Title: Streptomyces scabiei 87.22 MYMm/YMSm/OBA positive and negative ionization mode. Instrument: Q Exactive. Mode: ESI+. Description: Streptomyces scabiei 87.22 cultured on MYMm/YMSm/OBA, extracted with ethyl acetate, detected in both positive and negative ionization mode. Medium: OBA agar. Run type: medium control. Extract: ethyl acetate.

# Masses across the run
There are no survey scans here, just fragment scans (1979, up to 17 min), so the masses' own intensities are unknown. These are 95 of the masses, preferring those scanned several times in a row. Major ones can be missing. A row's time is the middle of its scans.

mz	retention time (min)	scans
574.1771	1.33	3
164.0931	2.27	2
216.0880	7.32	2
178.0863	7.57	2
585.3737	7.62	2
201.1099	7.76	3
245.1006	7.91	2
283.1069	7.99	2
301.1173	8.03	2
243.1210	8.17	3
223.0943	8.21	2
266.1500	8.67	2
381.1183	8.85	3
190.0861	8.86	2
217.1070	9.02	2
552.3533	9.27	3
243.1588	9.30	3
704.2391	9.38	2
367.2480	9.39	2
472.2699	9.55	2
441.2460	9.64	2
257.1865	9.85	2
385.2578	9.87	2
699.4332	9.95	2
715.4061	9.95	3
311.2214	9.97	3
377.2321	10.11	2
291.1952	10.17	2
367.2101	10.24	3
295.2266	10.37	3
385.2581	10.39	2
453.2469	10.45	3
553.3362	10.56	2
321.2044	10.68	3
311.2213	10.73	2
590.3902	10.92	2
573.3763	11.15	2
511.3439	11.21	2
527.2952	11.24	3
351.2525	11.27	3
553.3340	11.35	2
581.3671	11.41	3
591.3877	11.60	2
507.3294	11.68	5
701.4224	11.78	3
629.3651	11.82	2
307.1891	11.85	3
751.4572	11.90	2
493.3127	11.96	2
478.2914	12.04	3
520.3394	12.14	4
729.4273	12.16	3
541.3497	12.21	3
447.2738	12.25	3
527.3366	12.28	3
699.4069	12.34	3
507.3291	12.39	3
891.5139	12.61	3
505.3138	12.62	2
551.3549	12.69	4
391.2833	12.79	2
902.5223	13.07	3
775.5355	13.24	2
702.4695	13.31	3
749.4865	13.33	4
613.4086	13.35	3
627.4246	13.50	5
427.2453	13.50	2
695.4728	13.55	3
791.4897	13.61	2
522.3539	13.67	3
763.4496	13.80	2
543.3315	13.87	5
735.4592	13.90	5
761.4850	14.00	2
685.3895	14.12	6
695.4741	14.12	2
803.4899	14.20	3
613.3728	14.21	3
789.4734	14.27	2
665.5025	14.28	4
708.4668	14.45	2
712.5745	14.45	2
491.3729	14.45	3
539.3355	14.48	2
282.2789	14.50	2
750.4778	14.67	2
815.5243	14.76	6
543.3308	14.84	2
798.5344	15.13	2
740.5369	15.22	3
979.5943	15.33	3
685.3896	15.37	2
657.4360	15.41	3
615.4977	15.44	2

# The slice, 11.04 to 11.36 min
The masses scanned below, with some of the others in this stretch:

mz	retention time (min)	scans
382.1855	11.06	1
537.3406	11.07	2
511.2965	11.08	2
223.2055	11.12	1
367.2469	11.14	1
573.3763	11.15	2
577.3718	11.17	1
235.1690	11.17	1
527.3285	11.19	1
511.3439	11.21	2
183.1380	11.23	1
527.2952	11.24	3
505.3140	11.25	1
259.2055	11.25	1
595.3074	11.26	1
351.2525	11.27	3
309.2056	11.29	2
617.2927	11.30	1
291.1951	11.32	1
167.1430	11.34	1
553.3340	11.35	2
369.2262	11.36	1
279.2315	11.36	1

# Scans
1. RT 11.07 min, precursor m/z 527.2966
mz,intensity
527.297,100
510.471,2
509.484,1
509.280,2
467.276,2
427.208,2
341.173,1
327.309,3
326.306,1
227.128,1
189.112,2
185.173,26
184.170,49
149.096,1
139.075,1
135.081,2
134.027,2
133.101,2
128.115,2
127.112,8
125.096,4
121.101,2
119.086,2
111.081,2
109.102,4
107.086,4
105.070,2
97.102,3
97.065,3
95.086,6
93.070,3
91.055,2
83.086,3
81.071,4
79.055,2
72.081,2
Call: By mass alone: 127.112 C8H15O+, 125.096 C8H13O+, 109.102 C8H13+, 107.086 C8H11+, 97.102 C7H13+, 97.065 C6H9O+, 95.086 C7H11+, 93.070 C7H9+, 83.086 C6H11+, 81.071 C6H9+.

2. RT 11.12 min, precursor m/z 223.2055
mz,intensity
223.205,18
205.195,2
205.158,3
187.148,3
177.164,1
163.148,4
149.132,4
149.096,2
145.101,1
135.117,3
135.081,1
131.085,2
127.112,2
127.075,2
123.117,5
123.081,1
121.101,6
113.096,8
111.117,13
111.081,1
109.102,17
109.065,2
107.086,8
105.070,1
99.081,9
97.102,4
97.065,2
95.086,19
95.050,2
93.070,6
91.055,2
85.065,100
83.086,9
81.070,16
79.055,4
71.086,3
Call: The ion is C15H27O+. Estimated probability 1.00.
Peaks: 81.070 = C6H9+ (C9H18O lost); 83.086 = C6H11+ (C9H16O lost); 85.065 = C5H9O+ (C10H18 lost); 93.070 = C7H9+ (C8H18O lost); 95.086 = C7H11+ (C8H16O lost); 99.081 = C6H11O+ (C9H16 lost); 107.086 = C8H11+ (C7H16O lost); 109.102 = C8H13+ (C7H14O lost); 111.117 = C8H15+ (C7H12O lost); 113.096 = C7H13O+ (C8H14 lost); 121.101 = C9H13+ (C6H14O lost); 123.117 = C9H15+ (C6H12O lost); 163.148 = C12H19+ (C3H8O lost); 223.205 = precursor

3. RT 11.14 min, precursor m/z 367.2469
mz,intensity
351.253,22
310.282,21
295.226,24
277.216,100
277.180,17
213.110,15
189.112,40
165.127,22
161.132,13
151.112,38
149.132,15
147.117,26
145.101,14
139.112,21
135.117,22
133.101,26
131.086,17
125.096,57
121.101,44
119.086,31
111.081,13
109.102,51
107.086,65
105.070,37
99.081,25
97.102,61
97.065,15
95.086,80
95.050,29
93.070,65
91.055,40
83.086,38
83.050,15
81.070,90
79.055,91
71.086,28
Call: The ion is C21H35O5+. Estimated probability 0.98.
Peaks: 71.086 = C5H11+; 79.055 = C6H7+; 81.070 = C6H9+; 83.050 = C5H7O+; 83.086 = C6H11+; 91.055 = C7H7+; 93.070 = C7H9+; 95.050 = C6H7O+; 95.086 = C7H11+; 97.065 = C6H9O+; 97.102 = C7H13+; 99.081 = C6H11O+; 105.070 = C8H9+; 107.086 = C8H11+; 109.102 = C8H13+; 111.081 = C7H11O+; 119.086 = C9H11+; 121.101 = C9H13+; 125.096 = C8H13O+; 131.086 = C10H11+; 133.101 = C10H13+; 135.117 = C10H15+; 139.112 = C9H15O+; 145.101 = C11H13+; 147.117 = C11H15+; 149.132 = C11H17+; 151.112 = C10H15O+; 161.132 = C12H17+; 165.127 = C11H17O+; 189.112 = C9H17O4+ (C12H18O lost); 277.180 = C17H25O3+ (C4H10O2 lost); 277.216 = C18H29O2+ (C3H6O3 lost); 295.226 = C18H31O3+ (C3H4O2 lost)

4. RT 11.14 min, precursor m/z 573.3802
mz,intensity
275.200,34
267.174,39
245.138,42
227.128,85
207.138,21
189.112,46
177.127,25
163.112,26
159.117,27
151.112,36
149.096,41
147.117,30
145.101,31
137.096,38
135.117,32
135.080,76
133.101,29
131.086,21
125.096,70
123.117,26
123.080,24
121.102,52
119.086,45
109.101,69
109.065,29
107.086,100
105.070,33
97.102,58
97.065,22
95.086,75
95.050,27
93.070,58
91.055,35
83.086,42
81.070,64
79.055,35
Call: The ion is C34H53O7+. Estimated probability 0.99.
Peaks: 79.055 = C6H7+; 81.070 = C6H9+; 83.086 = C6H11+; 91.055 = C7H7+; 93.070 = C7H9+; 95.050 = C6H7O+; 95.086 = C7H11+; 97.065 = C6H9O+; 97.102 = C7H13+; 105.070 = C8H9+; 107.086 = C8H11+; 109.065 = C7H9O+; 109.101 = C8H13+; 119.086 = C9H11+; 121.102 = C9H13+; 123.080 = C8H11O+; 123.117 = C9H15+; 125.096 = C8H13O+; 131.086 = C10H11+; 133.101 = C10H13+; 135.080 = C9H11O+; 135.117 = C10H15+; 137.096 = C9H13O+; 145.101 = C11H13+; 147.117 = C11H15+; 149.096 = C10H13O+; 151.112 = C10H15O+; 159.117 = C12H15+; 163.112 = C11H15O+; 177.127 = C12H17O+; 189.112 = C9H17O4+; 207.138 = C13H19O2+; 227.128 = C12H19O4+; 267.174 = C19H23O+; 275.200 = C18H27O2+

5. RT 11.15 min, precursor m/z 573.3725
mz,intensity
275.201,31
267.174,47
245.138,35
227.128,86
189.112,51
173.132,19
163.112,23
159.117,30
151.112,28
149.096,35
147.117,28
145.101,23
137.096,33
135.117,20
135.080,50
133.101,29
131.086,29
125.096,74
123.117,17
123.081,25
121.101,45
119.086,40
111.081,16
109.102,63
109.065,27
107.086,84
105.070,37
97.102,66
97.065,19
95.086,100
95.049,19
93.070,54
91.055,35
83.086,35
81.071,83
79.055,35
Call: By mass alone: 173.132 C13H17+, 163.112 C11H15O+, 151.112 C10H15O+, 149.096 C10H13O+, 147.117 C11H15+, 145.101 C11H13+, 137.096 C9H13O+, 135.117 C10H15+, 135.080 C9H11O+, 133.101 C10H13+, 131.086 C10H11+, 125.096 C8H13O+, 123.117 C9H15+, 123.081 C8H11O+, 121.101 C9H13+, 119.086 C9H11+, 111.081 C7H11O+, 109.102 C8H13+, 109.065 C7H9O+, 107.086 C8H11+, 105.070 C8H9+, 97.102 C7H13+, 97.065 C6H9O+, 95.086 C7H11+, 95.049 C6H7O+, 93.070 C7H9+, 91.055 C7H7+, 83.086 C6H11+, 81.071 C6H9+, 79.055 C6H7+. Commonly read as 91.055 (benzyl or tropylium), though other structures fit.

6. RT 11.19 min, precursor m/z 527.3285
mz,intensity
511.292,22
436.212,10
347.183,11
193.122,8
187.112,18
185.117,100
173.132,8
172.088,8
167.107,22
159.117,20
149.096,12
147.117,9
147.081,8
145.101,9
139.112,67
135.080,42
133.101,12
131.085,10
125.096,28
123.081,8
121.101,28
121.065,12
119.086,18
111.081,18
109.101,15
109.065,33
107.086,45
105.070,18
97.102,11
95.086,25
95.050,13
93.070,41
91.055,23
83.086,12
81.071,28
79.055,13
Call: By mass alone: 173.132 C13H17+, 159.117 C12H15+, 149.096 C10H13O+, 147.117 C11H15+, 145.101 C11H13+, 139.112 C9H15O+, 135.080 C9H11O+, 133.101 C10H13+, 131.085 C10H11+, 125.096 C8H13O+, 123.081 C8H11O+, 121.101 C9H13+, 121.065 C8H9O+, 119.086 C9H11+, 111.081 C7H11O+, 109.101 C8H13+, 109.065 C7H9O+, 107.086 C8H11+, 105.070 C8H9+, 97.102 C7H13+, 95.086 C7H11+, 95.050 C6H7O+, 93.070 C7H9+, 91.055 C7H7+, 83.086 C6H11+, 81.071 C6H9+, 79.055 C6H7+. Commonly read as 91.055 (benzyl or tropylium), though other structures fit. Candidate ion formulas, none certain: C32H48O4P+, score 0.26.

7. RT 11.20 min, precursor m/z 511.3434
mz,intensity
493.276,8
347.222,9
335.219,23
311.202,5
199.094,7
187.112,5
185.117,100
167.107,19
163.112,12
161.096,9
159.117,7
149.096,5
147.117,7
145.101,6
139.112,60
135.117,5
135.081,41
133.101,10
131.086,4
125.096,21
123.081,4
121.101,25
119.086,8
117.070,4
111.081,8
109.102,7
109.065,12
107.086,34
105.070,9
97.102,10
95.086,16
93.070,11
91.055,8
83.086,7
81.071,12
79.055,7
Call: The ion is C32H47O5+. Estimated probability 1.00.
Peaks: 79.055 = C6H7+; 81.071 = C6H9+; 83.086 = C6H11+; 91.055 = C7H7+; 93.070 = C7H9+; 95.086 = C7H11+; 97.102 = C7H13+; 105.070 = C8H9+; 107.086 = C8H11+; 109.065 = C7H9O+; 109.102 = C8H13+; 111.081 = C7H11O+; 117.070 = C9H9+; 119.086 = C9H11+; 121.101 = C9H13+; 123.081 = C8H11O+; 125.096 = C8H13O+; 131.086 = C10H11+; 133.101 = C10H13+; 135.081 = C9H11O+; 135.117 = C10H15+; 139.112 = C9H15O+; 145.101 = C11H13+; 147.117 = C11H15+; 149.096 = C10H13O+; 159.117 = C12H15+; 161.096 = C11H13O+; 163.112 = C11H15O+; 167.107 = C10H15O2+; 185.117 = C10H17O3+; 187.112 = C13H15O+; 311.202 = C21H27O2+; 347.222 = C21H31O4+ (C11H16O lost)

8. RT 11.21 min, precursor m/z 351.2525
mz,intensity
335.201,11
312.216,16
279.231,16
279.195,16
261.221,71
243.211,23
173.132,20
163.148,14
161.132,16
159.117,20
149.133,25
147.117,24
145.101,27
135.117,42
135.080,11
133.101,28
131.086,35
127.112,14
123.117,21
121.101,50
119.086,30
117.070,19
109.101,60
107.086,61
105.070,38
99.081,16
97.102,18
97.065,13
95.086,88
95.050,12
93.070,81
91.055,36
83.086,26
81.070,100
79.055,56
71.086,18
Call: The ion is C21H35O4+. Estimated probability 0.99.
Peaks: 71.086 = C5H11+; 79.055 = C6H7+; 81.070 = C6H9+; 83.086 = C6H11+; 91.055 = C7H7+; 93.070 = C7H9+; 95.050 = C6H7O+; 95.086 = C7H11+; 97.065 = C6H9O+; 97.102 = C7H13+; 99.081 = C6H11O+; 105.070 = C8H9+; 107.086 = C8H11+; 109.101 = C8H13+; 117.070 = C9H9+; 119.086 = C9H11+; 121.101 = C9H13+; 123.117 = C9H15+; 127.112 = C8H15O+; 131.086 = C10H11+; 133.101 = C10H13+; 135.080 = C9H11O+; 135.117 = C10H15+; 145.101 = C11H13+; 147.117 = C11H15+; 149.133 = C11H17+; 159.117 = C12H15+ (C9H20O4 lost); 161.132 = C12H17+ (C9H18O4 lost); 163.148 = C12H19+ (C9H16O4 lost); 173.132 = C13H17+ (C8H18O4 lost); 243.211 = C18H27+ (C3H8O4 lost); 261.221 = C18H29O+ (C3H6O3 lost); 279.195 = C17H27O3+ (C4H8O lost)

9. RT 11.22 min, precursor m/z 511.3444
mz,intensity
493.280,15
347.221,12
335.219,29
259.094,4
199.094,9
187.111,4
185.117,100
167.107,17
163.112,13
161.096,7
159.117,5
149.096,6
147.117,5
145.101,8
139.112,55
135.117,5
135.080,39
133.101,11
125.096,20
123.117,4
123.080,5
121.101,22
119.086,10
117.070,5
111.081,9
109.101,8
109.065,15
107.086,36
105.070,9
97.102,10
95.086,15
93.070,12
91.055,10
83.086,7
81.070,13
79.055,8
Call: By mass alone: 161.096 C11H13O+, 149.096 C10H13O+, 145.101 C11H13+, 139.112 C9H15O+, 135.117 C10H15+, 135.080 C9H11O+, 133.101 C10H13+, 125.096 C8H13O+, 123.080 C8H11O+, 121.101 C9H13+, 119.086 C9H11+, 117.070 C9H9+, 111.081 C7H11O+, 109.101 C8H13+, 109.065 C7H9O+, 107.086 C8H11+, 105.070 C8H9+, 97.102 C7H13+, 95.086 C7H11+, 93.070 C7H9+, 91.055 C7H7+, 83.086 C6H11+, 81.070 C6H9+, 79.055 C6H7+. Candidate ion formulas, none certain: C29H51O5S+, score 0.16.

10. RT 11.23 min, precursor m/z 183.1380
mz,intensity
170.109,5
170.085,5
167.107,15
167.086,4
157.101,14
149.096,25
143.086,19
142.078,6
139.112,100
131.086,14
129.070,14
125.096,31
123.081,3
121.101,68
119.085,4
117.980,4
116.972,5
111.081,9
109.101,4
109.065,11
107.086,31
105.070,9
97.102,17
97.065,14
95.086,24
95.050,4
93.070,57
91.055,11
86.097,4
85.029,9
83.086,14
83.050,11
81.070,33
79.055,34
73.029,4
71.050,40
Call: The ion is C11H19O2+. Estimated probability 0.99.
Peaks: 71.050 = C4H7O+ (C7H12O lost); 73.029 = C3H5O2+ (C8H14 lost); 79.055 = C6H7+ (C5H12O2 lost); 81.070 = C6H9+ (C5H10O2 lost); 83.050 = C5H7O+ (C6H12O lost); 83.086 = C6H11+ (C5H8O2 lost); 85.029 = C4H5O2+ (C7H14 lost); 91.055 = C7H7+; 93.070 = C7H9+ (C4H10O2 lost); 95.086 = C7H11+ (C4H8O2 lost); 97.065 = C6H9O+ (C5H10O lost); 97.102 = C7H13+ (C4H6O2 lost); 105.070 = C8H9+; 107.086 = C8H11+ (C3H8O2 lost); 109.065 = C7H9O+ (C4H10O lost); 109.101 = C8H13+ (C3H6O2 lost); 111.081 = C7H11O+ (C4H8O lost); 121.101 = C9H13+ (C2H6O2 lost); 125.096 = C8H13O+ (C3H6O lost); 131.086 = C10H11+; 139.112 = C9H15O+ (C2H4O lost); 149.096 = C10H13O+; 167.107 = C10H15O2+ (CH4 lost)

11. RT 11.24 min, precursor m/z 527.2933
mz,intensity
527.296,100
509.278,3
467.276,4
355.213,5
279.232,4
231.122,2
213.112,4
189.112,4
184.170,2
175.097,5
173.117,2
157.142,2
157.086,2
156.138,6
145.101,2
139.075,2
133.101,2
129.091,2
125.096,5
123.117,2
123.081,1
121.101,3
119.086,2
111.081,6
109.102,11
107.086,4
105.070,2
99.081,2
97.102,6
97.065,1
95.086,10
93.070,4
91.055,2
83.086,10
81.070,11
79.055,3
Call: By mass alone: 173.117 C9H17O3+, 157.086 C8H13O3+, 156.138 C9H18NO+, 145.101 C11H13+, 133.101 C10H13+, 129.091 C7H13O2+, 125.096 C8H13O+, 123.117 C9H15+, 123.081 C8H11O+, 121.101 C9H13+, 119.086 C9H11+, 111.081 C7H11O+, 109.102 C8H13+, 107.086 C8H11+, 105.070 C8H9+, 99.081 C6H11O+, 97.102 C7H13+, 97.065 C6H9O+, 95.086 C7H11+, 93.070 C7H9+, 91.055 C7H7+, 83.086 C6H11+, 81.070 C6H9+, 79.055 C6H7+. Commonly read as 91.055 (benzyl or tropylium), though other structures fit.

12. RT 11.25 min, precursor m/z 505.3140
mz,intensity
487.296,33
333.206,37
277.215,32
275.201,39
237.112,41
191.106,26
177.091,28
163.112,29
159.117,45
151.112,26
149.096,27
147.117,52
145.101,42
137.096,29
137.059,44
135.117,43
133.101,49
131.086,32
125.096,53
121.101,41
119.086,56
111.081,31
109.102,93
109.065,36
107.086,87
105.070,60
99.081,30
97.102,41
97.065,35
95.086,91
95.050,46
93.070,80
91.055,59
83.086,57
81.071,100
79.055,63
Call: By mass alone: 163.112 C11H15O+, 159.117 C12H15+, 145.101 C11H13+, 137.096 C9H13O+, 135.117 C10H15+, 133.101 C10H13+, 131.086 C10H11+, 125.096 C8H13O+, 121.101 C9H13+, 119.086 C9H11+, 111.081 C7H11O+, 109.102 C8H13+, 109.065 C7H9O+, 107.086 C8H11+, 105.070 C8H9+, 99.081 C6H11O+, 97.102 C7H13+, 97.065 C6H9O+, 95.086 C7H11+, 95.050 C6H7O+, 93.070 C7H9+, 91.055 C7H7+, 83.086 C6H11+, 81.071 C6H9+, 79.055 C6H7+. Commonly read as 91.055 (benzyl or tropylium), though other structures fit. Candidate ion formulas, none certain: C27H46NaO7+, score 0.08. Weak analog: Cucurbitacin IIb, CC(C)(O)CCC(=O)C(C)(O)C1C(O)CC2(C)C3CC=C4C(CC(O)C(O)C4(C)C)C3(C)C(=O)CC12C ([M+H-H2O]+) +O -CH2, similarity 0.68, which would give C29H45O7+.

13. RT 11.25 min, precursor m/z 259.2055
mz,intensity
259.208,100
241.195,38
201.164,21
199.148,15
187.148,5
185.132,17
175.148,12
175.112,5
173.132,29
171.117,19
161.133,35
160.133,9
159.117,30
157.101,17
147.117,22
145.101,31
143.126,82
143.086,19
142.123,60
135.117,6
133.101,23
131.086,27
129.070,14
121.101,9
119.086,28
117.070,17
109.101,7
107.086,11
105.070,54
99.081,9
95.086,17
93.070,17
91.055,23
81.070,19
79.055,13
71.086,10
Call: Losses from the precursor: H2O to 241.195. By mass alone: 173.132 C13H17+, 171.117 C13H15+, 161.133 C12H17+, 159.117 C12H15+, 157.101 C12H13+, 147.117 C11H15+, 145.101 C11H13+, 143.086 C11H11+, 135.117 C10H15+, 133.101 C10H13+, 131.086 C10H11+, 129.070 C10H9+, 121.101 C9H13+, 119.086 C9H11+, 117.070 C9H9+, 109.101 C8H13+, 107.086 C8H11+, 105.070 C8H9+, 99.081 C6H11O+, 95.086 C7H11+, 93.070 C7H9+, 91.055 C7H7+, 81.070 C6H9+, 79.055 C6H7+. Commonly read as 91.055 (benzyl or tropylium), though other structures fit.

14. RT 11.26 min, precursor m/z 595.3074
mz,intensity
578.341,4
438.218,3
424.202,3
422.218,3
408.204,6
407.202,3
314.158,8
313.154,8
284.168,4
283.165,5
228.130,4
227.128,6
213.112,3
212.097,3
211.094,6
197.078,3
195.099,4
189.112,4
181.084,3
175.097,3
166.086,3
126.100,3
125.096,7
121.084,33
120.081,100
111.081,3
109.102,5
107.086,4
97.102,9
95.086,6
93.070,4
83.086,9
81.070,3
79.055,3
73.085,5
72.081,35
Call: By mass alone: 125.096 C8H13O+, 120.081 C8H10N+, 97.102 C7H13+, 95.086 C7H11+, 83.086 C6H11+. Commonly read as 120.081 (phenylalanine immonium), though other structures fit.

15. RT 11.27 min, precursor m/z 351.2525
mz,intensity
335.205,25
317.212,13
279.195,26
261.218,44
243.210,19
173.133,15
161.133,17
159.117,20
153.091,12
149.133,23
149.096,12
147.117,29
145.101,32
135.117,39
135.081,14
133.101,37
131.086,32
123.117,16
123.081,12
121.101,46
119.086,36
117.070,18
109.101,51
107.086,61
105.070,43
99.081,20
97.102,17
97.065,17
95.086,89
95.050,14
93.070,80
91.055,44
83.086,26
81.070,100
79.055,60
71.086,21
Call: The ion is C21H35O4+. Estimated probability 1.00.
Peaks: 71.086 = C5H11+; 79.055 = C6H7+; 81.070 = C6H9+; 83.086 = C6H11+; 91.055 = C7H7+; 93.070 = C7H9+; 95.050 = C6H7O+; 95.086 = C7H11+; 97.065 = C6H9O+; 97.102 = C7H13+; 99.081 = C6H11O+; 105.070 = C8H9+; 107.086 = C8H11+; 109.101 = C8H13+; 117.070 = C9H9+; 119.086 = C9H11+; 121.101 = C9H13+; 123.081 = C8H11O+; 123.117 = C9H15+; 131.086 = C10H11+; 133.101 = C10H13+; 135.081 = C9H11O+; 135.117 = C10H15+; 145.101 = C11H13+; 147.117 = C11H15+; 149.096 = C10H13O+; 149.133 = C11H17+; 153.091 = C9H13O2+ (C12H22O2 lost); 159.117 = C12H15+ (C9H20O4 lost); 161.133 = C12H17+ (C9H18O4 lost); 173.133 = C13H17+ (C8H18O4 lost); 243.210 = C18H27+ (C3H8O4 lost); 279.195 = C17H27O3+ (C4H8O lost); 317.212 = C20H29O3+

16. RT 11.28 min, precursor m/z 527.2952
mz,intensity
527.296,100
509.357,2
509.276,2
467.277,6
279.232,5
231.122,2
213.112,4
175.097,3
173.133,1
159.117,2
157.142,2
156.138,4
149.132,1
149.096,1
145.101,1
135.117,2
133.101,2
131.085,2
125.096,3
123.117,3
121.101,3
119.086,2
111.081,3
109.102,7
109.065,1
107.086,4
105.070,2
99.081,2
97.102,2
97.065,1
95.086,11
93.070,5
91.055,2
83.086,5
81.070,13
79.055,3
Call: By mass alone: 173.133 C13H17+, 159.117 C12H15+, 156.138 C9H18NO+, 149.096 C10H13O+, 145.101 C11H13+, 135.117 C10H15+, 133.101 C10H13+, 131.085 C10H11+, 125.096 C8H13O+, 123.117 C9H15+, 121.101 C9H13+, 119.086 C9H11+, 111.081 C7H11O+, 109.102 C8H13+, 109.065 C7H9O+, 107.086 C8H11+, 105.070 C8H9+, 99.081 C6H11O+, 97.102 C7H13+, 97.065 C6H9O+, 95.086 C7H11+, 93.070 C7H9+, 91.055 C7H7+, 83.086 C6H11+, 81.070 C6H9+, 79.055 C6H7+. Commonly read as 91.055 (benzyl or tropylium), though other structures fit. Candidate ion formulas, none certain: C26H43N2O9+, score 0.11.

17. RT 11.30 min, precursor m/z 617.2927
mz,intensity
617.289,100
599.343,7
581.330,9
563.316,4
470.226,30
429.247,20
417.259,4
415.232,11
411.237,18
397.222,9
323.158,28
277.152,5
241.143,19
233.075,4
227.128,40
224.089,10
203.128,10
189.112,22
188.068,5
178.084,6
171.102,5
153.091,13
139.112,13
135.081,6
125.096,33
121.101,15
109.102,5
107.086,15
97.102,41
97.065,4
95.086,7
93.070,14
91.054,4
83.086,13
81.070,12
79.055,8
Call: By mass alone: 171.102 C9H15O3+, 139.112 C9H15O+, 135.081 C9H11O+, 125.096 C8H13O+, 121.101 C9H13+, 109.102 C8H13+, 107.086 C8H11+, 97.102 C7H13+, 97.065 C6H9O+, 95.086 C7H11+, 93.070 C7H9+, 91.054 C7H7+, 83.086 C6H11+, 81.070 C6H9+.

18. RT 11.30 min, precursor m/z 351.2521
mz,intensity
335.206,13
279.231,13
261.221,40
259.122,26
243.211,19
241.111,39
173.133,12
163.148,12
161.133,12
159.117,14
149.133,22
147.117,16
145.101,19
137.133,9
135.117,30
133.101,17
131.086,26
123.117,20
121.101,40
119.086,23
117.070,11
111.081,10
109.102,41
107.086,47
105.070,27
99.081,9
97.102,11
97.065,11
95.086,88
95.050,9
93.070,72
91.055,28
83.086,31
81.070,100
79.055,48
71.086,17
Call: Tentative composition C21H35O4+. Estimated probability 0.74.
Peaks: 71.086 = C5H11+; 79.055 = C6H7+; 81.070 = C6H9+; 83.086 = C6H11+; 91.055 = C7H7+; 93.070 = C7H9+; 95.050 = C6H7O+; 95.086 = C7H11+; 97.065 = C6H9O+; 97.102 = C7H13+; 99.081 = C6H11O+; 105.070 = C8H9+; 107.086 = C8H11+; 109.102 = C8H13+; 111.081 = C7H11O+; 117.070 = C9H9+; 119.086 = C9H11+; 121.101 = C9H13+; 123.117 = C9H15+; 131.086 = C10H11+; 133.101 = C10H13+; 135.117 = C10H15+; 137.133 = C10H17+; 145.101 = C11H13+; 147.117 = C11H15+; 149.133 = C11H17+; 159.117 = C12H15+ (C9H20O4 lost); 161.133 = C12H17+ (C9H18O4 lost); 163.148 = C12H19+ (C9H16O4 lost); 173.133 = C13H17+ (C8H18O4 lost); 243.211 = C18H27+ (C3H8O4 lost); 261.221 = C18H29O+ (C3H6O3 lost)

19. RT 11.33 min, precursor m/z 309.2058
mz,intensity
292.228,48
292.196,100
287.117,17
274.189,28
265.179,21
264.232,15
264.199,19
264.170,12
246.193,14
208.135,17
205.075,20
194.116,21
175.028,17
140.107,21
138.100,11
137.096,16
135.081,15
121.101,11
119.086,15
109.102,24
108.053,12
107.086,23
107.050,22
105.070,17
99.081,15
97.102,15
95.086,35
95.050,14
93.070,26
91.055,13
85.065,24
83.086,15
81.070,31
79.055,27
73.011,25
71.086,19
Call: Tentative composition C18H29O4+.

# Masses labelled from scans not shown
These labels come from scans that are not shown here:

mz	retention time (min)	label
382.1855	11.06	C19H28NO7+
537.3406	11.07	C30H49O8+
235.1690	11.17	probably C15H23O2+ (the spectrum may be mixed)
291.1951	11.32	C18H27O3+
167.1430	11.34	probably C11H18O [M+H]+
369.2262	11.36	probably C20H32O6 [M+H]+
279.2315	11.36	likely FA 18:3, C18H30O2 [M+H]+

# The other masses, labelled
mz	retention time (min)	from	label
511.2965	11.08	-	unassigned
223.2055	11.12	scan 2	C15H27O+
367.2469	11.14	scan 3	C21H35O5+
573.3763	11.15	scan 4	C34H53O7+
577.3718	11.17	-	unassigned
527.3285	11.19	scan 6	unassigned
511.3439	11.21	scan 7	C32H47O5+
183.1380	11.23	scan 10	C11H19O2+
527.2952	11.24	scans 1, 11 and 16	unassigned
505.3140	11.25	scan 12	unassigned
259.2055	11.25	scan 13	unassigned
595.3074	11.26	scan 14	unassigned
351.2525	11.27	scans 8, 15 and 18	C21H35O4+
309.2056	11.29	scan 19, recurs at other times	tentatively C18H29O4+ (perhaps background, or a peak's tail)
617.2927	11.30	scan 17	unassigned
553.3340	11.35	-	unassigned